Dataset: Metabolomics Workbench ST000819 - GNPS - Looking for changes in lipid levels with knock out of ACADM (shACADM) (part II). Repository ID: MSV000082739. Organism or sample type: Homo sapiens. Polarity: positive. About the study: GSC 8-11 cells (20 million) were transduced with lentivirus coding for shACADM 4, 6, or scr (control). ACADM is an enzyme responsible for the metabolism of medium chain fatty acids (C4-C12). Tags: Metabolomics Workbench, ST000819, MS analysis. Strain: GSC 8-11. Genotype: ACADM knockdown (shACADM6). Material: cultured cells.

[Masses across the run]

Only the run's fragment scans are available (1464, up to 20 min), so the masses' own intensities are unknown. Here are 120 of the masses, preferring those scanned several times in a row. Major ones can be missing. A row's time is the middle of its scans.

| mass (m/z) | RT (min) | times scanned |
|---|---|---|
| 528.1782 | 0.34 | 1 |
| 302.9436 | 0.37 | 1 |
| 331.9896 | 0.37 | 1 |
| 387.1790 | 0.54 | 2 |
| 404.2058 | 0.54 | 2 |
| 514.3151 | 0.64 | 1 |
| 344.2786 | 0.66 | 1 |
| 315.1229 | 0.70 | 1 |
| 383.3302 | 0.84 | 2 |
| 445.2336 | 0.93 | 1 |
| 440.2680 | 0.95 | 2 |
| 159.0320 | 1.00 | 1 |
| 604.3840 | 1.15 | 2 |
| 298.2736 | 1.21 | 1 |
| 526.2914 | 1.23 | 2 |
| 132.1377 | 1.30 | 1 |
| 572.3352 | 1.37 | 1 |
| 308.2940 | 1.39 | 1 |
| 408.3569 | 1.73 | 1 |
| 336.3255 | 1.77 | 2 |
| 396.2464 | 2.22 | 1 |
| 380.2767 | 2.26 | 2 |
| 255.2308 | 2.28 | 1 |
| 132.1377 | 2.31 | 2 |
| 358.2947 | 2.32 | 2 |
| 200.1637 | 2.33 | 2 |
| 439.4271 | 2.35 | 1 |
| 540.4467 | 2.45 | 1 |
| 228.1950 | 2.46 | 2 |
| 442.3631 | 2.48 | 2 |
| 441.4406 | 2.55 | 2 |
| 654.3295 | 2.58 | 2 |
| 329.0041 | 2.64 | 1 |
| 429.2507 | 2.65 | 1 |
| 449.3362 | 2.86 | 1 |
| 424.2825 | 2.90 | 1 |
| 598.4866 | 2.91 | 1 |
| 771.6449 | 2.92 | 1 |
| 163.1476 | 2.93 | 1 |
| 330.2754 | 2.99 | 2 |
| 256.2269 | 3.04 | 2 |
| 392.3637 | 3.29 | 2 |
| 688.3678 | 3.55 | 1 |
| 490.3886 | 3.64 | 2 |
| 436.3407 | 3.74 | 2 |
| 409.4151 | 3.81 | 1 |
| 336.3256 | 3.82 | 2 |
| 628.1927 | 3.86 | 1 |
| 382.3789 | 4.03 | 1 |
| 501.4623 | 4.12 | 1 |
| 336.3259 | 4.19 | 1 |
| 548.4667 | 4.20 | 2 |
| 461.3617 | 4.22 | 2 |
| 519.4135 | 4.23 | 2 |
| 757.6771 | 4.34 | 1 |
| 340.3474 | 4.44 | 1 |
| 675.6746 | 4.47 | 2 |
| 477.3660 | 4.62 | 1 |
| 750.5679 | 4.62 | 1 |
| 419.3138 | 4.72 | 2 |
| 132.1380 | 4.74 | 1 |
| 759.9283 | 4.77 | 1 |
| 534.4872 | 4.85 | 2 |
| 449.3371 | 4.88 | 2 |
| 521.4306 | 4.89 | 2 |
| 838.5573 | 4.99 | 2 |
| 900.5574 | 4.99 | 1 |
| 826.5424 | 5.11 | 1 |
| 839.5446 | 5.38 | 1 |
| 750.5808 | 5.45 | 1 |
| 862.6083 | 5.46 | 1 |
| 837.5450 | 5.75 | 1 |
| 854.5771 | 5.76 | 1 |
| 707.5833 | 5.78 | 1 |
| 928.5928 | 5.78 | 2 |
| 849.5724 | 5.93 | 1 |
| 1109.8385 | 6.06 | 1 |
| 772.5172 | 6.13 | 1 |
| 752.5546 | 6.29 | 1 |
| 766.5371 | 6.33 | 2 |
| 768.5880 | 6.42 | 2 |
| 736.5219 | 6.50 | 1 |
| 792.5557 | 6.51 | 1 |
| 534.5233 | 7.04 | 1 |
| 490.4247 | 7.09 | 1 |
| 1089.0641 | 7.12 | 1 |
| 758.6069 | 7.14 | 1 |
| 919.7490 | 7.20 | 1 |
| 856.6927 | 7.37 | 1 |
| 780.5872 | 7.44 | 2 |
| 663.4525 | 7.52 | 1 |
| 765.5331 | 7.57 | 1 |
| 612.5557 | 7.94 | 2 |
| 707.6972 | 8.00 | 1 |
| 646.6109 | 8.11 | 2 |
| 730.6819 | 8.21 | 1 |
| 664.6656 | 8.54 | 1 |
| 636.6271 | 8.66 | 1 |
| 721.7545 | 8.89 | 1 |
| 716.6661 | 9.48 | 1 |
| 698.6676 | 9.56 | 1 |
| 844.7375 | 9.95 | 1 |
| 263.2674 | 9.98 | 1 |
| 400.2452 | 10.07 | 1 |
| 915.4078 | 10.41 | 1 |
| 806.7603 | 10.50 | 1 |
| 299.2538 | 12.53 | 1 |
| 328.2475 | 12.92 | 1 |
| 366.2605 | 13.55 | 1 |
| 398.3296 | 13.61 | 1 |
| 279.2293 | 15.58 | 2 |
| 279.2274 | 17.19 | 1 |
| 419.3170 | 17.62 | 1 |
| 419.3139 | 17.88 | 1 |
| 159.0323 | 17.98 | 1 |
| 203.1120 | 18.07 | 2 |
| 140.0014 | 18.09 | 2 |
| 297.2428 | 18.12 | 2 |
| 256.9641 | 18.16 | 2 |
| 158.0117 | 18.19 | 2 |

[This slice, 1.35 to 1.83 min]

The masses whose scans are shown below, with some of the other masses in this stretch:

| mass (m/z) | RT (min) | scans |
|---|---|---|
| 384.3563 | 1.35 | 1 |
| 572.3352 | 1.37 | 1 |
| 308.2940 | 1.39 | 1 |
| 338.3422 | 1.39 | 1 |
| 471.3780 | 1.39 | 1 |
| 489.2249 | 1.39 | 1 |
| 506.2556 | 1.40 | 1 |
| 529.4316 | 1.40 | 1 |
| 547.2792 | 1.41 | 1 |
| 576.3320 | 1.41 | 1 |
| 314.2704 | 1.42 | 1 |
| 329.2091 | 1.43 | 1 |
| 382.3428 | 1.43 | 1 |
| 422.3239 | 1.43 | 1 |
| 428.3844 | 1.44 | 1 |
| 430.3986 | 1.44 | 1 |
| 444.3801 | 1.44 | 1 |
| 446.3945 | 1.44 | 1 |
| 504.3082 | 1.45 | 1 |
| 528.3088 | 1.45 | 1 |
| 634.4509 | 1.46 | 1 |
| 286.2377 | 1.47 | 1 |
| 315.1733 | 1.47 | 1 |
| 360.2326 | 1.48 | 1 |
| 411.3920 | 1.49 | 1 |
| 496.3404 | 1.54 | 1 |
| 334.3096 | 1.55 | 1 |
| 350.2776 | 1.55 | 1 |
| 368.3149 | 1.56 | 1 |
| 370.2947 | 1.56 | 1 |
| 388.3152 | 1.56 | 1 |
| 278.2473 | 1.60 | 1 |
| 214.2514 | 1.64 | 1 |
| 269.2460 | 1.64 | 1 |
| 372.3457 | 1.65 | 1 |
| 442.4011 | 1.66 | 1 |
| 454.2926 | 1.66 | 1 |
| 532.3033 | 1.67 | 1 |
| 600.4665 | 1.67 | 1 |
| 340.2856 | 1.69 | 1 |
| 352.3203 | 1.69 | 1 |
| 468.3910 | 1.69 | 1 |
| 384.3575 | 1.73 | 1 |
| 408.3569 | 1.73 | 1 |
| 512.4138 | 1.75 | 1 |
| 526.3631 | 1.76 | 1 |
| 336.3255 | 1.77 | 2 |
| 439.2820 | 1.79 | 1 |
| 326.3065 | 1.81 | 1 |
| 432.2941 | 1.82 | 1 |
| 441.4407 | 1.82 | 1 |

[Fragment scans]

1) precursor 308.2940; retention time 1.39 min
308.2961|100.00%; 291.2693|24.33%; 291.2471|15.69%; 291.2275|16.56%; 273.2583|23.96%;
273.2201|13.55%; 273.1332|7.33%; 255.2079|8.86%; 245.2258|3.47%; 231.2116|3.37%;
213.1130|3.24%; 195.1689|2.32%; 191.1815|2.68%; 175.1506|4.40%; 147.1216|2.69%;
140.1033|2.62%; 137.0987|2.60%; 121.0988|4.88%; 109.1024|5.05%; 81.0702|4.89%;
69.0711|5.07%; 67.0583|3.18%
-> Tentative composition C20H38NO+.

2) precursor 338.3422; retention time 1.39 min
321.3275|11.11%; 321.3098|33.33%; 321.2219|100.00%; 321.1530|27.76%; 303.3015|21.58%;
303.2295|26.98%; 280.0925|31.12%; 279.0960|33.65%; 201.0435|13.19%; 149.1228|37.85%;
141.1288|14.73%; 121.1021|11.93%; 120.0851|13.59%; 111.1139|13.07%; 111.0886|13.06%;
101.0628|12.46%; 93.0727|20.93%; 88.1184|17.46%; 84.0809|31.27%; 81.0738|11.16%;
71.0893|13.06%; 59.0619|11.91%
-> Low-mass fragments fit 121.1021 C9H13+, 84.0809 C5H10N+. Often a marker: 84.0809 (lysine or pipecolate immonium); isomers are possible.

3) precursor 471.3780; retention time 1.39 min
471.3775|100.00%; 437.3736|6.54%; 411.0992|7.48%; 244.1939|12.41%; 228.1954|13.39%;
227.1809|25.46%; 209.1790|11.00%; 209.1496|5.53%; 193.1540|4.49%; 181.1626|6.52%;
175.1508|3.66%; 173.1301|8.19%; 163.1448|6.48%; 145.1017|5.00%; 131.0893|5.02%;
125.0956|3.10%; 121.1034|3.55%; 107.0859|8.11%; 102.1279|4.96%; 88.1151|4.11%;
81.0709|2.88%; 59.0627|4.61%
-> Low-mass fragments fit 145.1017 C11H13+, 107.0859 C8H11+, 102.1279 C6H16N+.

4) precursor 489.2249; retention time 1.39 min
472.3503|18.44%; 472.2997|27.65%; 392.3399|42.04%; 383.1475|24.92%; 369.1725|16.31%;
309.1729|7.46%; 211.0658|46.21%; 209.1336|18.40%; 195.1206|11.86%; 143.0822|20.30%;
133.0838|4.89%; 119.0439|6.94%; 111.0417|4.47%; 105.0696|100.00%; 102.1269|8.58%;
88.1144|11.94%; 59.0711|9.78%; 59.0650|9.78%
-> Low-mass fragments fit 105.0696 C8H9+, 102.1269 C6H16N+.

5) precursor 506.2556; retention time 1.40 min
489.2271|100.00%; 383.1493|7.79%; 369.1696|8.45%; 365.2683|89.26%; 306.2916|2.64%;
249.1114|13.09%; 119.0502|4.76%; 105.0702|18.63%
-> Tentative composition C30H36NO6+. Confidence 0.57.
Assigned peaks: 489.2271 C30H33O6+ loss of NH3; 383.1493 C22H23O6+ loss of C8H13N; 369.1696 C22H25O5+ loss of C8H11NO; 249.1114 C14H17O4+; 105.0702 C8H9+

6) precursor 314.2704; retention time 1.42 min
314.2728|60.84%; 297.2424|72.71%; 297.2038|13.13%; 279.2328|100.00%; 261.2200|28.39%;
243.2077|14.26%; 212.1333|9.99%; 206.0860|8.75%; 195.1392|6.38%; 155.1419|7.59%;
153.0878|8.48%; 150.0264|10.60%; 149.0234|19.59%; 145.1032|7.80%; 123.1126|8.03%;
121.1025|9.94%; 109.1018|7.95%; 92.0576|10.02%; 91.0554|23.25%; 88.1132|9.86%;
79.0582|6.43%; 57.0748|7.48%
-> Ranked ion formulas (unconfirmed): C18H36NO3+ 0.58. Assuming C18H36NO3+: fragments: 297.2424 C18H33O3+, 279.2328 C18H31O2+, 261.2200 C18H29O+, 155.1419 C10H19O+, 109.1018 C8H13+. Neutral losses: H2O + NH3 to 279.2328.

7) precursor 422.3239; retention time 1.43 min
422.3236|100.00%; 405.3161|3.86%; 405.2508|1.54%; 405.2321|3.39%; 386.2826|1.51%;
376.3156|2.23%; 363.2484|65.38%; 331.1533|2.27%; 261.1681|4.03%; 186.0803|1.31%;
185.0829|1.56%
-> Likely the lipid CAR 16:0 (C23H45NO4, [M+Na]+). This ion alone may not settle the call. Confidence 0.82.
Assigned peaks: 422.3236 C23H45NNaO4+ (precursor); 363.2484 C20H36NaO4+ loss of C3H9N

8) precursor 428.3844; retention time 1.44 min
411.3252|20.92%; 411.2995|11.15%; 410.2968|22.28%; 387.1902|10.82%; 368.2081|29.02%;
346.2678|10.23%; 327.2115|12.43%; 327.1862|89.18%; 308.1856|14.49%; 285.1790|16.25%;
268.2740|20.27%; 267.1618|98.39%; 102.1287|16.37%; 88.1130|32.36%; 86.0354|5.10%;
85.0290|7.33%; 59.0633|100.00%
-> Low-mass fragments fit 102.1287 C6H16N+, 88.1130 C5H14N+, 85.0290 C4H5O2+.

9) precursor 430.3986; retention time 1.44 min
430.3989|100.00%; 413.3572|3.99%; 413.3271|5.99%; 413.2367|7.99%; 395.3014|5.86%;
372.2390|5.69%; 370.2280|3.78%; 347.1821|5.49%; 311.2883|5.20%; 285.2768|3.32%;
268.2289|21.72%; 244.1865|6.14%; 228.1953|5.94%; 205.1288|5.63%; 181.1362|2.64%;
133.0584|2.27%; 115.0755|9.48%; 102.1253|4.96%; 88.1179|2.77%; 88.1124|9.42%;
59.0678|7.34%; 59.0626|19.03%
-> Low-mass fragments fit 88.1124 C5H14N+.

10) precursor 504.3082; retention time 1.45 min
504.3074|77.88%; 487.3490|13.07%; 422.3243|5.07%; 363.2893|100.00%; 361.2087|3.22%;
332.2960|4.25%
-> Lipid: LPE 20:3 (C25H46NO7P, [M+H]+).
Assigned peaks: 504.3074 C25H47NO7P+ (precursor); 422.3243 C25H44NO4+ loss of H3O3P; 363.2893 C23H39O3+ loss of C2H8NO4P; 332.2960 C22H38NO+ loss of C3H9O6P

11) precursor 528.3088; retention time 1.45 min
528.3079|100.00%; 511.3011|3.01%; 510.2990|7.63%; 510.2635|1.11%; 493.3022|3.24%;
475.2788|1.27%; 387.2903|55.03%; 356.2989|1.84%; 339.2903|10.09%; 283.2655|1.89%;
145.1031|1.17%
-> lysophosphatidylethanolamine; LPE 22:5; C27H46NO7P; [M+H]+.
Assigned peaks: 528.3079 C27H47NO7P+ (precursor); 510.2990 C27H45NO6P+ loss of H2O; 387.2903 C25H39O3+ loss of C2H8NO4P; 339.2903 C21H39O3+ loss of C6H8NO4P

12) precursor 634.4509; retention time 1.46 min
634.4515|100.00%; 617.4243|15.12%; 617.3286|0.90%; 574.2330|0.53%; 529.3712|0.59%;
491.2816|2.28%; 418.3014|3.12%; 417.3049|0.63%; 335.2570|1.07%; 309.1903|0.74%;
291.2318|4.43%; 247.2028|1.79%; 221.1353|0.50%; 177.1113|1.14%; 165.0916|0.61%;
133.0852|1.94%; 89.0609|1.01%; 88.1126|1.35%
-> Tentatively Nonoxynol-9, CCCCCCCCCc1ccc(OCCOCCOCCOCCOCCOCCOCCOCCOCCO)cc1 (C33H60O10, [M+NH4]+). Confidence 0.64.
Assigned peaks: 634.4515 C33H64NO10+ (precursor); 617.4243 C33H61O10+ loss of NH3; 491.2816 C24H43O10+ loss of C9H21N; 335.2570 C21H35O3+; 309.1903 C14H29O7+; 291.2318 C19H31O2+; 177.1113 C8H17O4+; 165.0916 C10H13O2+; 133.0852 C6H13O3+
Ranked candidates for C33H60O10 [M+NH4]+: Nonoxynol-9, CCCCCCCCCc1ccc(OCCOCCOCCOCCOCCOCCOCCOCCOCCO)cc1: 0.64; CCC(C)CCC(CC)c1ccc(OCCOCCOCCOCCOCCOCCOCCOCCOCCO)cc1: 0.07; CCC(C)CC(C)(CC)c1ccc(OCCOCCOCCOCCOCCOCCOCCOCCOCCO)cc1: 0.06; CCCCCCC(C)(C)c1ccc(OCCOCCOCCOCCOCCOCCOCCOCCOCCO)cc1: 0.04; none of these: 0.19

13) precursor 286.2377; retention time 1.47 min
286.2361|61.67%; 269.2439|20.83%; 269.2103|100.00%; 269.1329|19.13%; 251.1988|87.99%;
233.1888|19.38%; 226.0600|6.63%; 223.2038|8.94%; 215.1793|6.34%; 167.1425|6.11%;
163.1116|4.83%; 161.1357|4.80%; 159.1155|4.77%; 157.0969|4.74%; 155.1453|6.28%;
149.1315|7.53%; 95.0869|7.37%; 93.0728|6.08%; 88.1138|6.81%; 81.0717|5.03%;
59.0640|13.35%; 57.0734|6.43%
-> Ranked ion formulas (unconfirmed): C16H32NO3+ 0.87. Top candidate: [M+H]+ of C16H31NO3. Assuming C16H32NO3+: assigned product ions: 269.2103 C16H29O3+, 251.1988 C16H27O2+, 233.1888 C16H25O+, 215.1793 C16H23+, 167.1425 C11H19O+, 149.1315 C11H17+. Neutral losses: NH3 to 269.2103.

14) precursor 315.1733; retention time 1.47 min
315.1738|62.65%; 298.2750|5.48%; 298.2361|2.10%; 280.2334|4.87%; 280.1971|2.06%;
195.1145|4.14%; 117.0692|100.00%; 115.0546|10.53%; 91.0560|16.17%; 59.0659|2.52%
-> Low-mass fragments fit 117.0692 C9H9+, 115.0546 C9H7+.

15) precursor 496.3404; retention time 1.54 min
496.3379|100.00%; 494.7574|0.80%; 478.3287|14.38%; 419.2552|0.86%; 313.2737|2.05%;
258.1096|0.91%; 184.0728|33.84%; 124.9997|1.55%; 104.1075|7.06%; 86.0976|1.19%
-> LPC 16:0, C24H50NO7P, [M+H]+; lysophosphatidylcholine by its class-specific fragments.
Assigned peaks: 496.3379 C24H51NO7P+ (precursor); 478.3287 C24H49NO6P+ loss of H2O; 313.2737 C19H37O3+ loss of C5H14NO4P; 184.0728 C5H15NO4P+; 124.9997 C2H6O4P+; 104.1075 C5H14NO+

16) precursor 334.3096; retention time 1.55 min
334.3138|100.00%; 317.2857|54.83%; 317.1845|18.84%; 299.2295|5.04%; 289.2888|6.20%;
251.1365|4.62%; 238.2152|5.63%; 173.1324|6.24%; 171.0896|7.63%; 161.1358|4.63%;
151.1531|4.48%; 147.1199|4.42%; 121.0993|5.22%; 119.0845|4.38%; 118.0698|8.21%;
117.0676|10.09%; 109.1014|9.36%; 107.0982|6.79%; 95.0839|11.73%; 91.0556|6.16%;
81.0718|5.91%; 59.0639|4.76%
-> Neutral losses: CH3NO to 289.2888. Low-mass fragments fit 109.1014 C8H13+.

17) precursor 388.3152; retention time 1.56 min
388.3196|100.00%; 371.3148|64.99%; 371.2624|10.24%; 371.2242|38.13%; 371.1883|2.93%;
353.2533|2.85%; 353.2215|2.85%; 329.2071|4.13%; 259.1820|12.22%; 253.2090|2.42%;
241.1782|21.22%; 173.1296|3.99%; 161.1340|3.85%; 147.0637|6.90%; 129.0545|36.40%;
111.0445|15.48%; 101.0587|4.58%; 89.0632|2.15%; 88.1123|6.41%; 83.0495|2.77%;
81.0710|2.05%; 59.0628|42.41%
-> Low-mass fragments fit 111.0445 C6H7O2+, 88.1123 C5H14N+.

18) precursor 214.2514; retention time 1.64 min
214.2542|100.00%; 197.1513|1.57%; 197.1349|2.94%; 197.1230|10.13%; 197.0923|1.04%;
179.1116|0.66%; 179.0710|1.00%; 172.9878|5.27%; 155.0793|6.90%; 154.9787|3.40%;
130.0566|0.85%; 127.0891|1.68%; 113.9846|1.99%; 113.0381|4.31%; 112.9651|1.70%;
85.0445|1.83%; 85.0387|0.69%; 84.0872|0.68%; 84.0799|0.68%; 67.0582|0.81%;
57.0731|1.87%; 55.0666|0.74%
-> Tentative composition C14H32N+.

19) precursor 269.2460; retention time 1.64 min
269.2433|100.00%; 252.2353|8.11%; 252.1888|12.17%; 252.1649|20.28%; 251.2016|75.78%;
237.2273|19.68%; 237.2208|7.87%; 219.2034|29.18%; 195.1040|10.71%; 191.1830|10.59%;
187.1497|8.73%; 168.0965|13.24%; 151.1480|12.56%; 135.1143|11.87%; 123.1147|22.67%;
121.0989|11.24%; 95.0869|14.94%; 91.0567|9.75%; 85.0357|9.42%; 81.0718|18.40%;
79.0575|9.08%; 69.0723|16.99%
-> Neutral losses: CH4O to 237.2208. Low-mass fragments fit 151.1480 C11H19+.

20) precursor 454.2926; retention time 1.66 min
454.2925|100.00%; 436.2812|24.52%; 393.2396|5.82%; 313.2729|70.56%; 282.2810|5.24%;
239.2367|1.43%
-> LPE 16:0, C21H44NO7P, [M+H]+; lysophosphatidylethanolamine by its class-specific fragments.
Assigned peaks: 454.2925 C21H45NO7P+ (precursor); 436.2812 C21H43NO6P+ loss of H2O; 393.2396 C19H38O6P+ loss of C2H7NO; 313.2729 C19H37O3+ loss of C2H8NO4P

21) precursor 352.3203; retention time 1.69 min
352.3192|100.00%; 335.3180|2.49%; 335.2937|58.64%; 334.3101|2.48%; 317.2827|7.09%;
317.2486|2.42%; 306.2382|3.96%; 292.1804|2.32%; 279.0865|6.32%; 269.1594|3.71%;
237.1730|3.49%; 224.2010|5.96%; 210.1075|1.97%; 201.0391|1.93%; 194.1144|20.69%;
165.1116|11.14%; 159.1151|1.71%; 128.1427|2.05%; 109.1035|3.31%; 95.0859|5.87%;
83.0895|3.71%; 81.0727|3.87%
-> The ion is C22H42NO2+. Confidence 0.93.
Assigned peaks: 352.3192 C22H42NO2+ (precursor); 335.2937 C22H39O2+ loss of NH3; 334.3101 C22H40NO+ loss of H2O; 317.2827 C22H37O+ loss of H2O + NH3; 224.2010 C14H26NO+ loss of C8H16O; 95.0859 C7H11+

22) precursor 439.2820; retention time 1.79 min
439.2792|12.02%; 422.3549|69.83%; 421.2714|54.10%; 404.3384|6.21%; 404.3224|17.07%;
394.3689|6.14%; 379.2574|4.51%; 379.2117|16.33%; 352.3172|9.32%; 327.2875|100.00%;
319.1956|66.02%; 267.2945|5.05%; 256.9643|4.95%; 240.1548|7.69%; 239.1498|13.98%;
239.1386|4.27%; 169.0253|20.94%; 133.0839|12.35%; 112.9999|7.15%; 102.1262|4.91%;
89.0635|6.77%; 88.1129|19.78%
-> Tentative composition C21H44O7P+.

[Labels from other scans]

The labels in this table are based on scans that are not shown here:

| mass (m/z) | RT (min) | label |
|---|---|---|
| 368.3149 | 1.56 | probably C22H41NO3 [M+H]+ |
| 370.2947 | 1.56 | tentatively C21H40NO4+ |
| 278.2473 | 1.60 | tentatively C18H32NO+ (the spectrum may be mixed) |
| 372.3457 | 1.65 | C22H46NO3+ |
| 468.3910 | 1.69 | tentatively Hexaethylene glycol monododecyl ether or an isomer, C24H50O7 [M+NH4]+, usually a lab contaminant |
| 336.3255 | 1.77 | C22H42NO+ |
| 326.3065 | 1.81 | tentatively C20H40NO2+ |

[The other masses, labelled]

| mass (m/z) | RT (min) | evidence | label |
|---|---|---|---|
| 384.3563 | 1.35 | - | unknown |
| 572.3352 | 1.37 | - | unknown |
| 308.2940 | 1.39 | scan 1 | tentatively C20H38NO+ |
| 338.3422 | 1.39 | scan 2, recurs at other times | unknown (perhaps background, or a peak's tail) |
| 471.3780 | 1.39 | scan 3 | unknown |
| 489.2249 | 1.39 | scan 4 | unknown |
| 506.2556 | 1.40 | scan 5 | tentatively C30H36NO6+ |
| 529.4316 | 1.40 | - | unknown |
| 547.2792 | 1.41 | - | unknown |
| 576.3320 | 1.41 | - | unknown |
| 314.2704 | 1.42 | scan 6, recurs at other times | unknown (perhaps background, or a peak's tail) |
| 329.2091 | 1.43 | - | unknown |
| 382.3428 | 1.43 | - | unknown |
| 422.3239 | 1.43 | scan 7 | likely CAR 16:0, C23H45NO4 [M+Na]+ |
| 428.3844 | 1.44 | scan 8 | unknown |
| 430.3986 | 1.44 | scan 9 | unknown |
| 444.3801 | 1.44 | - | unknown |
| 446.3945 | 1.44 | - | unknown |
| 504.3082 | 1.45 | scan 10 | LPE 20:3, C25H46NO7P [M+H]+ |
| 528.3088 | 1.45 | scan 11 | LPE 22:5, C27H46NO7P [M+H]+ |
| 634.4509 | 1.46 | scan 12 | tentatively Nonoxynol-9, C33H60O10 [M+NH4]+, usually a lab contaminant |
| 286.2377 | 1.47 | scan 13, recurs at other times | unknown (perhaps background, or a peak's tail) |
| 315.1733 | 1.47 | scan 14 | unknown |
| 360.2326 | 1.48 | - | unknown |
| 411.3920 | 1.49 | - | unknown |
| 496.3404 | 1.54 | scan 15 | LPC 16:0, C24H50NO7P [M+H]+ |
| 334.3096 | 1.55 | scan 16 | unknown |
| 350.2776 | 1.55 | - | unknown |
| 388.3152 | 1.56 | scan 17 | unknown |
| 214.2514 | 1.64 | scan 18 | tentatively C14H32N+ |
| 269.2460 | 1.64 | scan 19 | unknown |
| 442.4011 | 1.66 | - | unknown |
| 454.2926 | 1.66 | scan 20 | LPE 16:0, C21H44NO7P [M+H]+ |
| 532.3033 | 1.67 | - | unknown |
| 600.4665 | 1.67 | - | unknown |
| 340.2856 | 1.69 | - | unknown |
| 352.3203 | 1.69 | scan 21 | C22H42NO2+ |
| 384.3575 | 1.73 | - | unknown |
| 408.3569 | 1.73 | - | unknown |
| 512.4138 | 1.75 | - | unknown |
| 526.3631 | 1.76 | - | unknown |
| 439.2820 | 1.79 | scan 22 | tentatively C21H44O7P+ |
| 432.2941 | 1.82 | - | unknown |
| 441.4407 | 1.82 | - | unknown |